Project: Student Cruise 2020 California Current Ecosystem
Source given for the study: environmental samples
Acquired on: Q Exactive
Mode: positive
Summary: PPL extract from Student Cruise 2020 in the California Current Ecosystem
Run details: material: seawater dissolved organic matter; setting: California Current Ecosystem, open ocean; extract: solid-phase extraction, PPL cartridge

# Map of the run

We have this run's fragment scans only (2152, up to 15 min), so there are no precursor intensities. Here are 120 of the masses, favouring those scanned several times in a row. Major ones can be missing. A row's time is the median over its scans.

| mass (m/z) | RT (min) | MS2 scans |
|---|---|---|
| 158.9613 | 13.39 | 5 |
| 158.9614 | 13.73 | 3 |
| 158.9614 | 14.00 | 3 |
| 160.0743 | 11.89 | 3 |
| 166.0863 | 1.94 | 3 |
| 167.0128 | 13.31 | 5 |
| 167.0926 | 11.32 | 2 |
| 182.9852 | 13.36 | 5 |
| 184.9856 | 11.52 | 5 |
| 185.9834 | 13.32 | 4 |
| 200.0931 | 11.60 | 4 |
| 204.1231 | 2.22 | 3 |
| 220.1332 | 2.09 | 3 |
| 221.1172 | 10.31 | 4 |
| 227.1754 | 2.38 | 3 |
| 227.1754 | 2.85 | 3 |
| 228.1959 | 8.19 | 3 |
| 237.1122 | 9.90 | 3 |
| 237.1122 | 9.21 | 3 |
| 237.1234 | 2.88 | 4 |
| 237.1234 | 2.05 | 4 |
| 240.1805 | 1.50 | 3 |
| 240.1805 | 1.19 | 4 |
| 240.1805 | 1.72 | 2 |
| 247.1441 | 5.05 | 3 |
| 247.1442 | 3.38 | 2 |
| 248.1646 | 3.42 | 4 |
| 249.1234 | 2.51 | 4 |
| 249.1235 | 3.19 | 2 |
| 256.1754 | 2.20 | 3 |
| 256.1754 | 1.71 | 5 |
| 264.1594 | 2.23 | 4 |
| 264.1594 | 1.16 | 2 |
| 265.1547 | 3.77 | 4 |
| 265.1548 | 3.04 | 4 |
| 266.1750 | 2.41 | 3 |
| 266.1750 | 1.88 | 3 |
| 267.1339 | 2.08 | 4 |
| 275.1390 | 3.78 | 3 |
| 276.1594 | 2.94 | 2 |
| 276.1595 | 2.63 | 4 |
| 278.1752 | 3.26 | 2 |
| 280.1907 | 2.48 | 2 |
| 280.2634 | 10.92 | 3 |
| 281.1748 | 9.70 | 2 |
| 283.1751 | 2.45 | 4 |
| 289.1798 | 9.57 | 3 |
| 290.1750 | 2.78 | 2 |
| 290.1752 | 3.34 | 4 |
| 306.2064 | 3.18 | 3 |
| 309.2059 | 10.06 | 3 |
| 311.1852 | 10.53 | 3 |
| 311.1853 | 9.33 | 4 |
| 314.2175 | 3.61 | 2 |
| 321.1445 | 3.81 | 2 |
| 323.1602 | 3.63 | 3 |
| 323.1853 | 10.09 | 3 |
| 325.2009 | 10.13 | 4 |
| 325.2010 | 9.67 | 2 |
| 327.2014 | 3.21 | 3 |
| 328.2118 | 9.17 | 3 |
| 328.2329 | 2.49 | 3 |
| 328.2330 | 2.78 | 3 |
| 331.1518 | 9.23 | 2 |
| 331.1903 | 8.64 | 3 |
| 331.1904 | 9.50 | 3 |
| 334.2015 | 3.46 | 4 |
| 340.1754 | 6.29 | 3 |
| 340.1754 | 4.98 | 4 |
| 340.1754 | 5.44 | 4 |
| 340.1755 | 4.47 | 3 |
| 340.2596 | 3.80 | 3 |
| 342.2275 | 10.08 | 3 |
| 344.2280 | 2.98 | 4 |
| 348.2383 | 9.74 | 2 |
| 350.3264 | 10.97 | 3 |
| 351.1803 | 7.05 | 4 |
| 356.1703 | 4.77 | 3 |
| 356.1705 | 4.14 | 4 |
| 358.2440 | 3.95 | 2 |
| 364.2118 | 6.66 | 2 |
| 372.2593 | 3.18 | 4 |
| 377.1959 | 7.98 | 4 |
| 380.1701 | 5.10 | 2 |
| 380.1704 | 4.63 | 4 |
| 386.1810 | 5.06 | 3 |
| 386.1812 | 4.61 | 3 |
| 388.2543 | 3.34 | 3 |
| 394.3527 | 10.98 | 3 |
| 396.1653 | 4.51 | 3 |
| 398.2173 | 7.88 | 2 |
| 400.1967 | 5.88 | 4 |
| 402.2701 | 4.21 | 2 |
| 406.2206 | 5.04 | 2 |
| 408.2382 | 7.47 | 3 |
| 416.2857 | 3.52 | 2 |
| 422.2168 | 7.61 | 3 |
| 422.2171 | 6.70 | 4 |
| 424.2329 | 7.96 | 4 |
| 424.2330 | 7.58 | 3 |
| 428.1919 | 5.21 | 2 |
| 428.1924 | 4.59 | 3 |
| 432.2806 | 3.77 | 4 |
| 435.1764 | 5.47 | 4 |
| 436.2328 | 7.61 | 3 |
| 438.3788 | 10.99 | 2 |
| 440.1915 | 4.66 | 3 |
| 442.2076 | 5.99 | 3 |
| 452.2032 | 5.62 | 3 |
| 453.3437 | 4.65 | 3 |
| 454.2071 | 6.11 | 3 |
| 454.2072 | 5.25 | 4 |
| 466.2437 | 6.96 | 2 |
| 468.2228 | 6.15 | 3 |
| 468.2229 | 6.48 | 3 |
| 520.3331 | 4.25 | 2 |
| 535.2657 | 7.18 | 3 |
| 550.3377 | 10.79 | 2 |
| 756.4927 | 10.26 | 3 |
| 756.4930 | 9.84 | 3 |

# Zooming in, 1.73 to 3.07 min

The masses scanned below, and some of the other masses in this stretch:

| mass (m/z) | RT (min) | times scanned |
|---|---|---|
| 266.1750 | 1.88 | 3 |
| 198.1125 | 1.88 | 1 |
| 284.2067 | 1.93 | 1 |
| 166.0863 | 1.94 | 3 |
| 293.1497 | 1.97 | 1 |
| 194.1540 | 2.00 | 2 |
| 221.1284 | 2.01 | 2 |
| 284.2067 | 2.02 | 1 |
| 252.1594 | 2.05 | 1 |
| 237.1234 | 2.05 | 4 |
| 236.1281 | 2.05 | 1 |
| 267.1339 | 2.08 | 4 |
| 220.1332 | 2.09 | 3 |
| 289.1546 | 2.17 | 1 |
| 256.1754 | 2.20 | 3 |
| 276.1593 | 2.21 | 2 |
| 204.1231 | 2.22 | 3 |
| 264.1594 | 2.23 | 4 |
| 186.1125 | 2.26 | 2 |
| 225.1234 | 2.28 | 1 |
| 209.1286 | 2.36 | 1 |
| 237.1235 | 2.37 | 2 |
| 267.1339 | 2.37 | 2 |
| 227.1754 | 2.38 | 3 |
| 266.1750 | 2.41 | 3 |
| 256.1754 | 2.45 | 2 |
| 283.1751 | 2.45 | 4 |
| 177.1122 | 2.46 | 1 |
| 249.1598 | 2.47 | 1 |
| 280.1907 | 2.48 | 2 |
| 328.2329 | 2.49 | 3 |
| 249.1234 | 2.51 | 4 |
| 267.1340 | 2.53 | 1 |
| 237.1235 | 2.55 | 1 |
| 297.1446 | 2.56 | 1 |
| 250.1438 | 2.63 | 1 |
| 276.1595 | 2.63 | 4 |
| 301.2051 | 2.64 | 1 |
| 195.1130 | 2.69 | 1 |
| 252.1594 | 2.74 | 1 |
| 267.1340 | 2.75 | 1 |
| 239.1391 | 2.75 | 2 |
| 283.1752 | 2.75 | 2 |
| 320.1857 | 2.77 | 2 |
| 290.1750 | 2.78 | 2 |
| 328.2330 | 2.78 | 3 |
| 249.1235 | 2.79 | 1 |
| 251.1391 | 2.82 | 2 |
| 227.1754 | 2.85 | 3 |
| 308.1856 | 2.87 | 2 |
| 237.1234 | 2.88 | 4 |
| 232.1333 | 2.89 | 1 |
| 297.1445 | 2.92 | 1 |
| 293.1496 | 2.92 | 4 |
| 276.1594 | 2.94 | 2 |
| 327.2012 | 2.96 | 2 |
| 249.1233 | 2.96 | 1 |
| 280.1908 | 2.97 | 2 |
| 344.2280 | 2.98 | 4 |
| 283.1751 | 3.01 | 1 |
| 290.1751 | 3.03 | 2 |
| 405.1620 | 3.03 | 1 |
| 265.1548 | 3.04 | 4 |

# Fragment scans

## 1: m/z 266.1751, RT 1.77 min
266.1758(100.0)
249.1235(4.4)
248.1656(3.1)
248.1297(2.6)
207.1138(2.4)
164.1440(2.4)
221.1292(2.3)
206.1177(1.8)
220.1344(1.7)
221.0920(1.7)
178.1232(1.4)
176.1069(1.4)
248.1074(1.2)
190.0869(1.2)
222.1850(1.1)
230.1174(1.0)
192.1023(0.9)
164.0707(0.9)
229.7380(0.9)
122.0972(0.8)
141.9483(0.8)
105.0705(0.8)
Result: Best ion formula, uncertain: C15H24NO3+.

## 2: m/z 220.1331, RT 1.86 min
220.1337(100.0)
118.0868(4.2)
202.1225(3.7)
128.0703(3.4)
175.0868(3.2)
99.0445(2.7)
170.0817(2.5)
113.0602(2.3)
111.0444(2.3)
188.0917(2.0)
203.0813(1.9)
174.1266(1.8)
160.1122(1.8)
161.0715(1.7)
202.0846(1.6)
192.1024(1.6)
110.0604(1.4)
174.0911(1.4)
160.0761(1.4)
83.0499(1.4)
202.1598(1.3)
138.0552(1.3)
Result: Ion C13H18NO2+, likely [M+H]+ of C13H17NO2; structure open.
Assigned peaks: m/z 83.0499 C5H7O+ | m/z 99.0445 C5H7O2+ | m/z 110.0604 C6H8NO+ | m/z 111.0444 C6H7O2+ | m/z 113.0602 C6H9O2+ | m/z 118.0868 C5H12NO2+ | m/z 128.0703 C6H10NO2+ | m/z 138.0552 C7H8NO2+ | m/z 160.0761 C10H10NO+ | m/z 160.1122 C11H14N+ | m/z 174.0911 C11H12NO+ | m/z 192.1024 C11H14NO2+ | m/z 202.1225 C13H16NO+ | m/z 220.1337 C13H18NO2+ (precursor)

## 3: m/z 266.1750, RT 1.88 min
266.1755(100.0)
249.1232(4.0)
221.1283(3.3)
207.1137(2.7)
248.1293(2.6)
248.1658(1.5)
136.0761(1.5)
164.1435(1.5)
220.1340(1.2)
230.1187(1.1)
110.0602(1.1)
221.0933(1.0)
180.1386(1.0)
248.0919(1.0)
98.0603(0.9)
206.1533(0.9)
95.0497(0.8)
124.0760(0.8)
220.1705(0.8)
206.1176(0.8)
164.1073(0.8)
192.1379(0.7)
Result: Best ion formula, uncertain: C15H24NO3+.

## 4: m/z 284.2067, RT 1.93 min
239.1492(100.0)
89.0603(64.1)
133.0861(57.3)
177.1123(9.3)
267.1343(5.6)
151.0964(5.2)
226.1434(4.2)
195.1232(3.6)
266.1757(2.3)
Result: [M+NH4]+ of C12H26O6; best candidate, uncertain: 3,6,9,12,15-Pentaoxaheptadecan-1-ol, CCOCCOCCOCCOCCOCCO. Likely class: Organooxygen compounds.
Candidates for C12H26O6 [M+NH4]+, with the chance of each: 3,6,9,12,15-Pentaoxaheptadecan-1-ol, CCOCCOCCOCCOCCOCCO (54%) | not listed (46%)
Assigned peaks: m/z 89.0603 C4H9O2+ | m/z 133.0861 C6H13O3+ | m/z 151.0964 C6H15O4+ | m/z 239.1492 C10H23O6+

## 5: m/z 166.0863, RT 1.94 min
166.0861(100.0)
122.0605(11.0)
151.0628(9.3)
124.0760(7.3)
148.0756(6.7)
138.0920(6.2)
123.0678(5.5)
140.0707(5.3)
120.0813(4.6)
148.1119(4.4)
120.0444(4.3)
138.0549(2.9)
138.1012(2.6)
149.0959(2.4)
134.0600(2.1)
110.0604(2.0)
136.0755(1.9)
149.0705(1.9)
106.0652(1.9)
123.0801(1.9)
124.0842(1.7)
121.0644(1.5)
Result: Ion formula C9H12NO2+; adduct and structure open.
Assigned peaks: m/z 106.0652 C7H8N+ | m/z 110.0604 C6H8NO+ | m/z 120.0444 C7H6NO+ | m/z 120.0813 C8H10N+ | m/z 121.0644 C8H9O+ | m/z 122.0605 C7H8NO+ | m/z 123.0678 C7H9NO+• | m/z 123.0801 C8H11O+ | m/z 124.0760 C7H10NO+ | m/z 134.0600 C8H8NO+ | m/z 136.0755 C8H10NO+ | m/z 138.0549 C7H8NO2+ | m/z 138.0920 C8H12NO+ | m/z 140.0707 C7H10NO2+ | m/z 148.0756 C9H10NO+ | m/z 151.0628 C8H9NO2+• | m/z 166.0861 C9H12NO2+ (precursor)

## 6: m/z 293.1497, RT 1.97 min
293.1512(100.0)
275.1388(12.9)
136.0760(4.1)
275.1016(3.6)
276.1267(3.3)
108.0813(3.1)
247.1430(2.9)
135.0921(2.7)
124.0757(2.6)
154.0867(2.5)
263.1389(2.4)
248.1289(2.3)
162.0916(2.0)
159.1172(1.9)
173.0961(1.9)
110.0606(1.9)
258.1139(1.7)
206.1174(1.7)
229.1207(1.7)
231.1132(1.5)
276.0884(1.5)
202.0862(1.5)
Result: Ion C15H21N2O4+, likely [M+H]+ of C15H20N2O4; structure open. A better scan would help confirm this.
Candidates for C15H20N2O4 [M+H]+, with the chance of each: Epiderstatin, CC1CC(C)C(O)=NC1=CC(=O)CC1CC(=O)N=C(O)C1 (22%) | Bripiodionen, CC(C)C1OC(=C2C(=O)C(CC(N)=O)N=C2O)C=CC1C (9%) | CC1CC(C)C(O)=C(C(=N)CC2CC(=O)NC(=O)C2)C1=O (6%) | CC1(C)CC(=O)C(C(=N)CC2CC(=O)NC(=O)C2)=C(O)C1 (5%) | not listed (58%)
Assigned peaks: m/z 108.0813 C7H10N+ | m/z 110.0606 C6H8NO+ | m/z 124.0757 C7H10NO+ | m/z 135.0921 C8H11N2+ | m/z 136.0760 C8H10NO+ | m/z 154.0867 C8H12NO2+ | m/z 159.1172 C12H15+ | m/z 162.0916 C10H12NO+ | m/z 173.0961 C12H13O+ | m/z 202.0862 C12H12NO2+ | m/z 206.1174 C12H16NO2+ | m/z 231.1132 C13H15N2O2+ | m/z 248.1289 C14H18NO3+ | m/z 258.1139 C15H16NO3+ | m/z 293.1512 C15H21N2O4+ (precursor)

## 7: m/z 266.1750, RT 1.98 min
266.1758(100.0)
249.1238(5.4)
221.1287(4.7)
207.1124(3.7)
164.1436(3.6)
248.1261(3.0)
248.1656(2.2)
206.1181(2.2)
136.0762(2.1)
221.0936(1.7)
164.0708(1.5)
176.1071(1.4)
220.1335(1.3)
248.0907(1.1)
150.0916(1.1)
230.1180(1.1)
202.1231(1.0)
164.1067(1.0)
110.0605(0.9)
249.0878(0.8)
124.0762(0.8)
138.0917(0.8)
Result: Best ion formula, uncertain: C15H24NO3+.
Assigned peaks: m/z 110.0605 C6H8NO+ | m/z 124.0762 C7H10NO+ | m/z 136.0762 C8H10NO+ | m/z 138.0917 C8H12NO+ | m/z 150.0916 C9H12NO+ | m/z 164.0708 C9H10NO2+ | m/z 164.1067 C10H14NO+ | m/z 164.1436 C11H18N+ | m/z 176.1071 C11H14NO+ | m/z 202.1231 C13H16NO+ | m/z 206.1181 C12H16NO2+ | m/z 220.1335 C13H18NO2+ | m/z 248.1656 C15H22NO2+ | m/z 266.1758 C15H24NO3+ (precursor)

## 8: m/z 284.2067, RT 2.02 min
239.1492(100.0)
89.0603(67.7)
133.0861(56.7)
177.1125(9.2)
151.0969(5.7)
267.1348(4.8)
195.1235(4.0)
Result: [M+NH4]+ of C12H26O6; best candidate, uncertain: 3,6,9,12,15-Pentaoxaheptadecan-1-ol, CCOCCOCCOCCOCCOCCO. Likely class: Organooxygen compounds.
Candidates for C12H26O6 [M+NH4]+, with the chance of each: 3,6,9,12,15-Pentaoxaheptadecan-1-ol, CCOCCOCCOCCOCCOCCO (55%) | not listed (45%)
Assigned peaks: m/z 89.0603 C4H9O2+ | m/z 133.0861 C6H13O3+ | m/z 151.0969 C6H15O4+ | m/z 239.1492 C10H23O6+

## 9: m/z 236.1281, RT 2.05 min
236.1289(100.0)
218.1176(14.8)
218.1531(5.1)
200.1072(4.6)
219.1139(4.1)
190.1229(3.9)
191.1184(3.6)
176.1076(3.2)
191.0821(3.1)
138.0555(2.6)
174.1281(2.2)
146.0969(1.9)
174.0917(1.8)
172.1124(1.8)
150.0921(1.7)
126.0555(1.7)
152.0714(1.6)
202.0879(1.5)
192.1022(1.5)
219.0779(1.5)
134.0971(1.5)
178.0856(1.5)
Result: Ion C13H18NO3+, likely [M+H]+ of C13H17NO3; structure open.
Assigned peaks: m/z 126.0555 C6H8NO2+ | m/z 134.0971 C9H12N+ | m/z 138.0555 C7H8NO2+ | m/z 146.0969 C10H12N+ | m/z 150.0921 C9H12NO+ | m/z 152.0714 C8H10NO2+ | m/z 172.1124 C12H14N+ | m/z 174.0917 C11H12NO+ | m/z 174.1281 C12H16N+ | m/z 176.1076 C11H14NO+ | m/z 190.1229 C12H16NO+ | m/z 192.1022 C11H14NO2+ | m/z 200.1072 C13H14NO+ | m/z 202.0879 C12H12NO2+ | m/z 218.1176 C13H16NO2+ | m/z 236.1289 C13H18NO3+ (precursor)

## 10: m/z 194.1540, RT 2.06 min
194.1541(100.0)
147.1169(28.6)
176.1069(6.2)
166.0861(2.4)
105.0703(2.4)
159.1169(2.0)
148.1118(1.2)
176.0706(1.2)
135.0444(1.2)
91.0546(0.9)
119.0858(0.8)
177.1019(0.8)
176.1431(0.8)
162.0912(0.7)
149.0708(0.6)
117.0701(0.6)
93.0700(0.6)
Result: Ion formula C12H20NO+; adduct and structure open.
Assigned peaks: m/z 105.0703 C8H9+ | m/z 147.1169 C11H15+ | m/z 148.1118 C10H14N+ | m/z 159.1169 C12H15+ | m/z 194.1541 C12H20NO+ (precursor)

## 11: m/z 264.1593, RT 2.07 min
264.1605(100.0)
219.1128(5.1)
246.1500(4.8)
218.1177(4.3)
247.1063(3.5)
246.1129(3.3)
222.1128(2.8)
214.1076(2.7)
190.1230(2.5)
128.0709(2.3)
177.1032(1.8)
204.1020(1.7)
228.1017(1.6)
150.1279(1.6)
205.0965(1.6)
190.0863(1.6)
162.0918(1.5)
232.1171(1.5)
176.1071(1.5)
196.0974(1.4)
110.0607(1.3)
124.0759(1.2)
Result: Ion C15H22NO3+, likely [M+H]+ of C15H21NO3; structure open.
Candidates for C15H21NO3 [M+H]+, with the chance of each: ethyl 1-[4-(hydroxymethyl)phenyl]piperidine-4-carboxylate, CCOC(=O)C1CCN(c2ccc(CO)cc2)CC1 (13%) | ethyl 1-[4-(hydroxymethyl)phenyl]piperidine-3-carboxylate, CCOC(=O)C1CCCN(c2ccc(CO)cc2)C1 (7%) | C=CC1=CCOC2CCC(C(=O)OCC)=C(C)N2C1 (3%) | not listed (77%)
Assigned peaks: m/z 110.0607 C6H8NO+ | m/z 124.0759 C7H10NO+ | m/z 128.0709 C6H10NO2+ | m/z 150.1279 C10H16N+ | m/z 162.0918 C10H12NO+ | m/z 176.1071 C11H14NO+ | m/z 190.0863 C11H12NO2+ | m/z 190.1230 C12H16NO+ | m/z 196.0974 C10H14NO3+ | m/z 204.1020 C12H14NO2+ | m/z 218.1177 C13H16NO2+ | m/z 222.1128 C12H16NO3+ | m/z 246.1500 C15H20NO2+ | m/z 264.1605 C15H22NO3+ (precursor)

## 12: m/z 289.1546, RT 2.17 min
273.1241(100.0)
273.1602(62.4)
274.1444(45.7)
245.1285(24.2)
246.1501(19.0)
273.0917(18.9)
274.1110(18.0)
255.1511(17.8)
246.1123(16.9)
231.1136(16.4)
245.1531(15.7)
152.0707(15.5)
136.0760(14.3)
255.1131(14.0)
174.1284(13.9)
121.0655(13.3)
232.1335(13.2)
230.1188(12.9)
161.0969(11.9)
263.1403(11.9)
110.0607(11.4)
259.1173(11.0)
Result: Best ion formula, uncertain: C16H21N2O3+.
Assigned peaks: m/z 110.0607 C6H8NO+ | m/z 121.0655 C8H9O+ | m/z 136.0760 C8H10NO+ | m/z 152.0707 C8H10NO2+ | m/z 161.0969 C11H13O+ | m/z 174.1284 C12H16N+ | m/z 230.1188 C14H16NO2+ | m/z 231.1136 C13H15N2O2+ | m/z 232.1335 C14H18NO2+ | m/z 245.1285 C14H17N2O2+ | m/z 246.1501 C15H20NO2+ | m/z 255.1131 C15H15N2O2+ | m/z 263.1403 C14H19N2O3+ | m/z 273.1241 C15H17N2O3+

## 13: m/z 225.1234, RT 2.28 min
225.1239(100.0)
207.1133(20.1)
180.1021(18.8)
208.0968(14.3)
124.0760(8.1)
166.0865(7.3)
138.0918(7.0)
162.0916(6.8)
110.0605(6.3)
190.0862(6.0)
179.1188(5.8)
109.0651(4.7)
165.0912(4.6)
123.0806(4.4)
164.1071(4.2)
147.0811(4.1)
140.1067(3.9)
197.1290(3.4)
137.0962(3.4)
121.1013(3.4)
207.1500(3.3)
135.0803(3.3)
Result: Ion C11H17N2O3+, likely [M+H]+ of C11H16N2O3; structure open.
Assigned peaks: m/z 109.0651 C7H9O+ | m/z 110.0605 C6H8NO+ | m/z 121.1013 C9H13+ | m/z 123.0806 C8H11O+ | m/z 124.0760 C7H10NO+ | m/z 135.0803 C9H11O+ | m/z 137.0962 C9H13O+ | m/z 138.0918 C8H12NO+ | m/z 140.1067 C8H14NO+ | m/z 147.0811 C10H11O+ | m/z 162.0916 C10H12NO+ | m/z 164.1071 C10H14NO+ | m/z 165.0912 C10H13O2+ | m/z 166.0865 C9H12NO2+ | m/z 179.1188 C10H15N2O+ | m/z 180.1021 C10H14NO2+ | m/z 190.0862 C11H12NO2+ | m/z 197.1290 C10H17N2O2+ | m/z 207.1133 C11H15N2O2+ | m/z 208.0968 C11H14NO3+ | m/z 225.1239 C11H17N2O3+ (precursor)

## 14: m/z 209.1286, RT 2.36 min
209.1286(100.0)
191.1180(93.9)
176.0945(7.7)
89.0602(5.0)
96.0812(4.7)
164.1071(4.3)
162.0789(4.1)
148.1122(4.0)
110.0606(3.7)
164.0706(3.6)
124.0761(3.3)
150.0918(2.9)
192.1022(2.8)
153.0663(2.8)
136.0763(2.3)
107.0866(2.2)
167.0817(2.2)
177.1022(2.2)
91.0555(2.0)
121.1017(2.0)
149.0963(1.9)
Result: Ion formula C11H17N2O2+; adduct and structure open.
Assigned peaks: m/z 96.0812 C6H10N+ | m/z 148.1122 C10H14N+ | m/z 164.1071 C10H14NO+ | m/z 191.1180 C11H15N2O+ | m/z 209.1286 C11H17N2O2+ (precursor)

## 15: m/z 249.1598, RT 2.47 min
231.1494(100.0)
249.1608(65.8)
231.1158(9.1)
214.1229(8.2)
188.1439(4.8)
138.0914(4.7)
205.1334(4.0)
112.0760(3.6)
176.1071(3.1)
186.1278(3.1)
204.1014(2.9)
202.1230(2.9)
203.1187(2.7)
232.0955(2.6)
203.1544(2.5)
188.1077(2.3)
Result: Ion formula C14H21N2O2+; adduct and structure open.
Assigned peaks: m/z 138.0914 C8H12NO+ | m/z 188.1439 C13H18N+ | m/z 205.1334 C12H17N2O+ | m/z 214.1229 C14H16NO+ | m/z 231.1494 C14H19N2O+ | m/z 249.1608 C14H21N2O2+ (precursor)

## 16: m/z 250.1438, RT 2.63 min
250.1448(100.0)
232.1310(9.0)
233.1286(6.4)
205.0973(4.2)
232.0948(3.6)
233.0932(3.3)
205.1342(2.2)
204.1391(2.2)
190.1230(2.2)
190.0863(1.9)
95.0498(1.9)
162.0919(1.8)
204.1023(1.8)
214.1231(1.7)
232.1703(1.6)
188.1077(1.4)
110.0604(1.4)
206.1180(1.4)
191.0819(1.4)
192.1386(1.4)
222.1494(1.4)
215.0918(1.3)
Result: Ion formula C14H20NO3+; adduct and structure open.
Assigned peaks: m/z 95.0498 C6H7O+ | m/z 110.0604 C6H8NO+ | m/z 162.0919 C10H12NO+ | m/z 188.1077 C12H14NO+ | m/z 190.0863 C11H12NO2+ | m/z 190.1230 C12H16NO+ | m/z 192.1386 C12H18NO+ | m/z 204.1023 C12H14NO2+ | m/z 204.1391 C13H18NO+ | m/z 206.1180 C12H16NO2+ | m/z 214.1231 C14H16NO+ | m/z 222.1494 C13H20NO2+ | m/z 250.1448 C14H20NO3+ (precursor)

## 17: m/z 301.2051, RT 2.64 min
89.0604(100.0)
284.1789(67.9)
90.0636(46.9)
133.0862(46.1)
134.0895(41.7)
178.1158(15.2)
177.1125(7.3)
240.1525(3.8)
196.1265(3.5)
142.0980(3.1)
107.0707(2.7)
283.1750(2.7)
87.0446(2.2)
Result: Ion formula C12H30NO7+; adduct and structure open. The selected precursor is its M+1 isotope peak.

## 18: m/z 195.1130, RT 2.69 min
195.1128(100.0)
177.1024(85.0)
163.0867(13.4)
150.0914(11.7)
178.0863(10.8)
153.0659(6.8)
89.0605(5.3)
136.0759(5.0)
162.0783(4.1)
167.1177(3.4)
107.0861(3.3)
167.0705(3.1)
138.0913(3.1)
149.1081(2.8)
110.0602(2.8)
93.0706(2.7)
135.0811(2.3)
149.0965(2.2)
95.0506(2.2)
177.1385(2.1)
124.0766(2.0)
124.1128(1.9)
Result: Ion formula C10H15N2O2+; adduct and structure open.
Assigned peaks: m/z 136.0759 C8H10NO+ | m/z 150.0914 C9H12NO+ | m/z 153.0659 C7H9N2O2+ | m/z 163.0867 C9H11N2O+ | m/z 167.1177 C9H15N2O+ | m/z 177.1024 C10H13N2O+ | m/z 178.0863 C10H12NO2+ | m/z 195.1128 C10H15N2O2+ (precursor)

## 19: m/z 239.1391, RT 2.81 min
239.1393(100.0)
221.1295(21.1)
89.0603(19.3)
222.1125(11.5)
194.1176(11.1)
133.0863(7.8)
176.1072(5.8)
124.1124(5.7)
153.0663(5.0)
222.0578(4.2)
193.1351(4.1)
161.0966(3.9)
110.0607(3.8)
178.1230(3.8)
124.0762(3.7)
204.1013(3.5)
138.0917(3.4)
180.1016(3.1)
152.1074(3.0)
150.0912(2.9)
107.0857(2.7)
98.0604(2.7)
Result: Ion formula C12H19N2O3+; adduct and structure open.
Assigned peaks: m/z 98.0604 C5H8NO+ | m/z 107.0857 C8H11+ | m/z 110.0607 C6H8NO+ | m/z 124.0762 C7H10NO+ | m/z 124.1124 C8H14N+ | m/z 138.0917 C8H12NO+ | m/z 150.0912 C9H12NO+ | m/z 152.1074 C9H14NO+ | m/z 153.0663 C7H9N2O2+ | m/z 161.0966 C11H13O+ | m/z 176.1072 C11H14NO+ | m/z 178.1230 C11H16NO+ | m/z 180.1016 C10H14NO2+ | m/z 193.1351 C11H17N2O+ | m/z 194.1176 C11H16NO2+ | m/z 221.1295 C12H17N2O2+ | m/z 222.1125 C12H16NO3+ | m/z 239.1393 C12H19N2O3+ (precursor)

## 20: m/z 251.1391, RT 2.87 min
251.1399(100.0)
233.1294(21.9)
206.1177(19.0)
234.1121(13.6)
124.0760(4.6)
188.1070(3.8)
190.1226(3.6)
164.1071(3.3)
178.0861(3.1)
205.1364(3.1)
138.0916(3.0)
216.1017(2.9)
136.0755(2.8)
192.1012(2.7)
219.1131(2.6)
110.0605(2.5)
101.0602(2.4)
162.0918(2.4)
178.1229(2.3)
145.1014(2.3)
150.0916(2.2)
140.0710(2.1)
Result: Ion formula C13H19N2O3+; adduct and structure open.
Assigned peaks: m/z 101.0602 C5H9O2+ | m/z 110.0605 C6H8NO+ | m/z 124.0760 C7H10NO+ | m/z 136.0755 C8H10NO+ | m/z 138.0916 C8H12NO+ | m/z 140.0710 C7H10NO2+ | m/z 145.1014 C11H13+ | m/z 150.0916 C9H12NO+ | m/z 162.0918 C10H12NO+ | m/z 164.1071 C10H14NO+ | m/z 178.0861 C10H12NO2+ | m/z 178.1229 C11H16NO+ | m/z 188.1070 C12H14NO+ | m/z 190.1226 C12H16NO+ | m/z 206.1177 C12H16NO2+ | m/z 219.1131 C12H15N2O2+ | m/z 233.1294 C13H17N2O2+ | m/z 251.1399 C13H19N2O3+ (precursor)

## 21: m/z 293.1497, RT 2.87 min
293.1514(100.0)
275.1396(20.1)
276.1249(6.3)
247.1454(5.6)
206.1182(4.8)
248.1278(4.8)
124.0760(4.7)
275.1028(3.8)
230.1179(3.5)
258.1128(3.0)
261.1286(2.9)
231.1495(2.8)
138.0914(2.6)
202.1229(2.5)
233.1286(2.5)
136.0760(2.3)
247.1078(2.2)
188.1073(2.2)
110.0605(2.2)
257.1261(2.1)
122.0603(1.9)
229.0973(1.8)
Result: Ion formula C15H21N2O4+; adduct and structure open.
Assigned peaks: m/z 110.0605 C6H8NO+ | m/z 122.0603 C7H8NO+ | m/z 124.0760 C7H10NO+ | m/z 136.0760 C8H10NO+ | m/z 138.0914 C8H12NO+ | m/z 188.1073 C12H14NO+ | m/z 202.1229 C13H16NO+ | m/z 206.1182 C12H16NO2+ | m/z 229.0973 C13H13N2O2+ | m/z 230.1179 C14H16NO2+ | m/z 231.1495 C14H19N2O+ | m/z 233.1286 C13H17N2O2+ | m/z 247.1078 C13H15N2O3+ | m/z 247.1454 C14H19N2O2+ | m/z 258.1128 C15H16NO3+ | m/z 275.1396 C15H19N2O3+ | m/z 276.1249 C15H18NO4+ | m/z 293.1514 C15H21N2O4+ (precursor)

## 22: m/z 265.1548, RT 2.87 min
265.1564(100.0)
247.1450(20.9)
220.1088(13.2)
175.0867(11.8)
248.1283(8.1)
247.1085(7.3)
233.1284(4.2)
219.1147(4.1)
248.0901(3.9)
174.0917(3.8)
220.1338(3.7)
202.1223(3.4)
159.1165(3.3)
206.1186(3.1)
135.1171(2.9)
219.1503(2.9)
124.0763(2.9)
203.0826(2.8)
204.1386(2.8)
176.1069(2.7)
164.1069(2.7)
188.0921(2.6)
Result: Ion formula C14H21N2O3+; adduct and structure open.
Assigned peaks: m/z 124.0763 C7H10NO+ | m/z 135.1171 C10H15+ | m/z 159.1165 C12H15+ | m/z 164.1069 C10H14NO+ | m/z 174.0917 C11H12NO+ | m/z 175.0867 C10H11N2O+ | m/z 176.1069 C11H14NO+ | m/z 203.0826 C11H11N2O2+ | m/z 204.1386 C13H18NO+ | m/z 206.1186 C12H16NO2+ | m/z 219.1503 C13H19N2O+ | m/z 220.1338 C13H18NO2+ | m/z 233.1284 C13H17N2O2+ | m/z 247.1450 C14H19N2O2+ | m/z 248.1283 C14H18NO3+ | m/z 265.1564 C14H21N2O3+ (precursor)

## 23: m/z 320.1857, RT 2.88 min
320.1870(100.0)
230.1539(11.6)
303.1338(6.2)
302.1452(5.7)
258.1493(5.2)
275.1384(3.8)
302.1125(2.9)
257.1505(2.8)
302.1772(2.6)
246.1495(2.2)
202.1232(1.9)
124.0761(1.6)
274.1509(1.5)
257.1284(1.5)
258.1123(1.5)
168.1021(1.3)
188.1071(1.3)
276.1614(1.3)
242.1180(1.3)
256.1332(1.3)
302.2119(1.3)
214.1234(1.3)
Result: Ion formula C18H26NO4+; adduct and structure open.
Assigned peaks: m/z 124.0761 C7H10NO+ | m/z 168.1021 C9H14NO2+ | m/z 188.1071 C12H14NO+ | m/z 202.1232 C13H16NO+ | m/z 214.1234 C14H16NO+ | m/z 230.1539 C15H20NO+ | m/z 242.1180 C15H16NO2+ | m/z 246.1495 C15H20NO2+ | m/z 256.1332 C16H18NO2+ | m/z 258.1493 C16H20NO2+ | m/z 276.1614 C16H22NO3+ | m/z 302.1772 C18H24NO3+ | m/z 320.1870 C18H26NO4+ (precursor)

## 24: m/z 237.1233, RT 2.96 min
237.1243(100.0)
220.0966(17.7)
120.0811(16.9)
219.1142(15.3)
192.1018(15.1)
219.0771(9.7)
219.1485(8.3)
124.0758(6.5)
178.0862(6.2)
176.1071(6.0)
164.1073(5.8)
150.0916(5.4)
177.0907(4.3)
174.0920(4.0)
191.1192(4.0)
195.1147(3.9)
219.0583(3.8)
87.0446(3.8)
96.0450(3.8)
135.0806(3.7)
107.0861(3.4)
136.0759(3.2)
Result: Ion formula C12H17N2O3+; adduct and structure open.
Assigned peaks: m/z 87.0446 C4H7O2+ | m/z 96.0450 C5H6NO+ | m/z 107.0861 C8H11+ | m/z 120.0811 C8H10N+ | m/z 124.0758 C7H10NO+ | m/z 135.0806 C9H11O+ | m/z 136.0759 C8H10NO+ | m/z 150.0916 C9H12NO+ | m/z 164.1073 C10H14NO+ | m/z 174.0920 C11H12NO+ | m/z 176.1071 C11H14NO+ | m/z 177.0907 C11H13O2+ | m/z 178.0862 C10H12NO2+ | m/z 191.1192 C11H15N2O+ | m/z 192.1018 C11H14NO2+ | m/z 219.1142 C12H15N2O2+ | m/z 237.1243 C12H17N2O3+ (precursor)

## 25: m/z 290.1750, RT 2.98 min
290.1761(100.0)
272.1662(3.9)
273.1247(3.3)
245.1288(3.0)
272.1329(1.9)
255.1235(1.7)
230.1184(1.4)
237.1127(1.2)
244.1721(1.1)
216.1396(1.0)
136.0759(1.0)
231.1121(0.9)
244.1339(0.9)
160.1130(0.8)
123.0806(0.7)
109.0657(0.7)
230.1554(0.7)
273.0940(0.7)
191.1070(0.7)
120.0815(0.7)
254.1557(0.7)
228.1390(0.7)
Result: Ion formula C17H24NO3+; adduct and structure open.
Assigned peaks: m/z 109.0657 C7H9O+ | m/z 120.0815 C8H10N+ | m/z 123.0806 C8H11O+ | m/z 136.0759 C8H10NO+ | m/z 160.1130 C11H14N+ | m/z 191.1070 C12H15O2+ | m/z 216.1396 C14H18NO+ | m/z 228.1390 C15H18NO+ | m/z 230.1184 C14H16NO2+ | m/z 230.1554 C15H20NO+ | m/z 244.1339 C15H18NO2+ | m/z 254.1557 C17H20NO+ | m/z 272.1662 C17H22NO2+ | m/z 290.1761 C17H24NO3+ (precursor)

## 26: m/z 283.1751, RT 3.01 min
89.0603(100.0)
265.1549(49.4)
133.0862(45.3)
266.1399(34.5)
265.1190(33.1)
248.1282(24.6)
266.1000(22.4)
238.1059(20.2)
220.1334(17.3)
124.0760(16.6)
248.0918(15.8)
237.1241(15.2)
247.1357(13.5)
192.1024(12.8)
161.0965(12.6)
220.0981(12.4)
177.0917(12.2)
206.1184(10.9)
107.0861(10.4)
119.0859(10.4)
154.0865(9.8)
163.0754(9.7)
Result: Low-mass fragments fit 154.0865 C8H12NO2+, 133.0862 C6H13O3+, 124.0760 C7H10NO+, 107.0861 C8H11+, 89.0603 C4H9O2+. No confident formula. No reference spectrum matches.

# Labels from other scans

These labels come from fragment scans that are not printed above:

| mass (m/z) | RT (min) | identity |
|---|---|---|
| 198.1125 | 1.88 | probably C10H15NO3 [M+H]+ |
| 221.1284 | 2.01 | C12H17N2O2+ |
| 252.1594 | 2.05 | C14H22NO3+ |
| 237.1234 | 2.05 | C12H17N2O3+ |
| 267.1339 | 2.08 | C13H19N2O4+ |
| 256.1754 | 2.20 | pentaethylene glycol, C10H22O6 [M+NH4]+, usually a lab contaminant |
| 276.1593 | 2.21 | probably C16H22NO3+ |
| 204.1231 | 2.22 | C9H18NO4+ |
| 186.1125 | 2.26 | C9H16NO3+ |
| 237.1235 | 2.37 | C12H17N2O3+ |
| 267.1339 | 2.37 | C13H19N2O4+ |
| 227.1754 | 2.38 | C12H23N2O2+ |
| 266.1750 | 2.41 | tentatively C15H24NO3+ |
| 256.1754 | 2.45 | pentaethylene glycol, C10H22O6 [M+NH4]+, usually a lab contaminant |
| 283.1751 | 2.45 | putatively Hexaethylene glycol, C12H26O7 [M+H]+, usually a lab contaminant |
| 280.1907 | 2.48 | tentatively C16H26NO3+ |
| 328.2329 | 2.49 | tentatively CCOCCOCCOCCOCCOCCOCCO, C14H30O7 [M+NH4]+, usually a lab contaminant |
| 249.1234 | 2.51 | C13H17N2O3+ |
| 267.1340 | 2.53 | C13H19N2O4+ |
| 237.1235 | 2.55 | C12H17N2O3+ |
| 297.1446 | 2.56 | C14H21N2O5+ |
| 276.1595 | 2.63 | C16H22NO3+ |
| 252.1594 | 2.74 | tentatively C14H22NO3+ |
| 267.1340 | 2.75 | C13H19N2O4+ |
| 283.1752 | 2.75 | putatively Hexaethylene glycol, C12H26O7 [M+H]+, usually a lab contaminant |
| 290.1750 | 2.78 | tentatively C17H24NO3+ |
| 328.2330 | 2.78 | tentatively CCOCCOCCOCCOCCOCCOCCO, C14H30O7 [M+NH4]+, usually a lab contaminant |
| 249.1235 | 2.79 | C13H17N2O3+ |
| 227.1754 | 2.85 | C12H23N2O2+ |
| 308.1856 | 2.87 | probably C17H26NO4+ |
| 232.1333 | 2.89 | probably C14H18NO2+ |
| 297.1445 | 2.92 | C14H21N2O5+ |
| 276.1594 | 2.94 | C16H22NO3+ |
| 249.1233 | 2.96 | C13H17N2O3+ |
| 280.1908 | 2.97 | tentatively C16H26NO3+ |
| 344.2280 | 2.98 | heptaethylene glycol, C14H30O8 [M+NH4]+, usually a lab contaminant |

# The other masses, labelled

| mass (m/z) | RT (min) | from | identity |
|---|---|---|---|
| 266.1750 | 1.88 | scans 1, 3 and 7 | tentatively C15H24NO3+ |
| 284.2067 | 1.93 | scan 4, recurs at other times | tentatively 3,6,9,12,15-Pentaoxaheptadecan-1-ol, C12H26O6 [M+NH4]+, usually a lab contaminant (perhaps background, or a peak's tail) |
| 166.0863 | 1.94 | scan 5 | C9H12NO2+ |
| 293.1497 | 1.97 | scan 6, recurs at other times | probably C15H20N2O4 [M+H]+ (perhaps background, or a peak's tail) |
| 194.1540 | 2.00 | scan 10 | C12H20NO+ |
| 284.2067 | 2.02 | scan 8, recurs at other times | tentatively 3,6,9,12,15-Pentaoxaheptadecan-1-ol, C12H26O6 [M+NH4]+, usually a lab contaminant (perhaps background, or a peak's tail) |
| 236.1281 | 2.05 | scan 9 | probably C13H17NO3 [M+H]+ |
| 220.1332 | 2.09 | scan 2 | probably C13H17NO2 [M+H]+ |
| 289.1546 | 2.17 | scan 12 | tentatively C16H21N2O3+ |
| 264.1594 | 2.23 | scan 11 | probably C15H21NO3 [M+H]+ |
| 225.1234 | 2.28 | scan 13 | probably C11H16N2O3 [M+H]+ |
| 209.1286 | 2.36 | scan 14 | C11H17N2O2+ |
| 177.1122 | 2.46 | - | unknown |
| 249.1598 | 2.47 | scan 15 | C14H21N2O2+ |
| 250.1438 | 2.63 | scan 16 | C14H20NO3+ |
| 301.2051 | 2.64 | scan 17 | perhaps an isotope peak of C12H30NO7+ |
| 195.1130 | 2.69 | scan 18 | C10H15N2O2+ |
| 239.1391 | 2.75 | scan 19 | C12H19N2O3+ |
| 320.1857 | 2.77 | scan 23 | C18H26NO4+ |
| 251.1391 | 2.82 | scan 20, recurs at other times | C13H19N2O3+ (perhaps background, or a peak's tail) |
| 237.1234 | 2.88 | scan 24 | C12H17N2O3+ |
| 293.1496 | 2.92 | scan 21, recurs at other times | C15H21N2O4+ (perhaps background, or a peak's tail) |
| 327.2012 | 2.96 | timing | probably [M+H]+ of the molecule that gives 344.2280 (heptaethylene glycol), usually a lab contaminant |
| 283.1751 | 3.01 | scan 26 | unknown |
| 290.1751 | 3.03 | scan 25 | C17H24NO3+ |
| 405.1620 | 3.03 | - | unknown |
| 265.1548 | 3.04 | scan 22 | C14H21N2O3+ |

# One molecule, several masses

- At 2.98 min, 2 masses probably come from one molecule, heptaethylene glycol (C14H30O8), usually a lab contaminant: 344.2280 [M+NH4]+ and 327.2012 [M+H]+.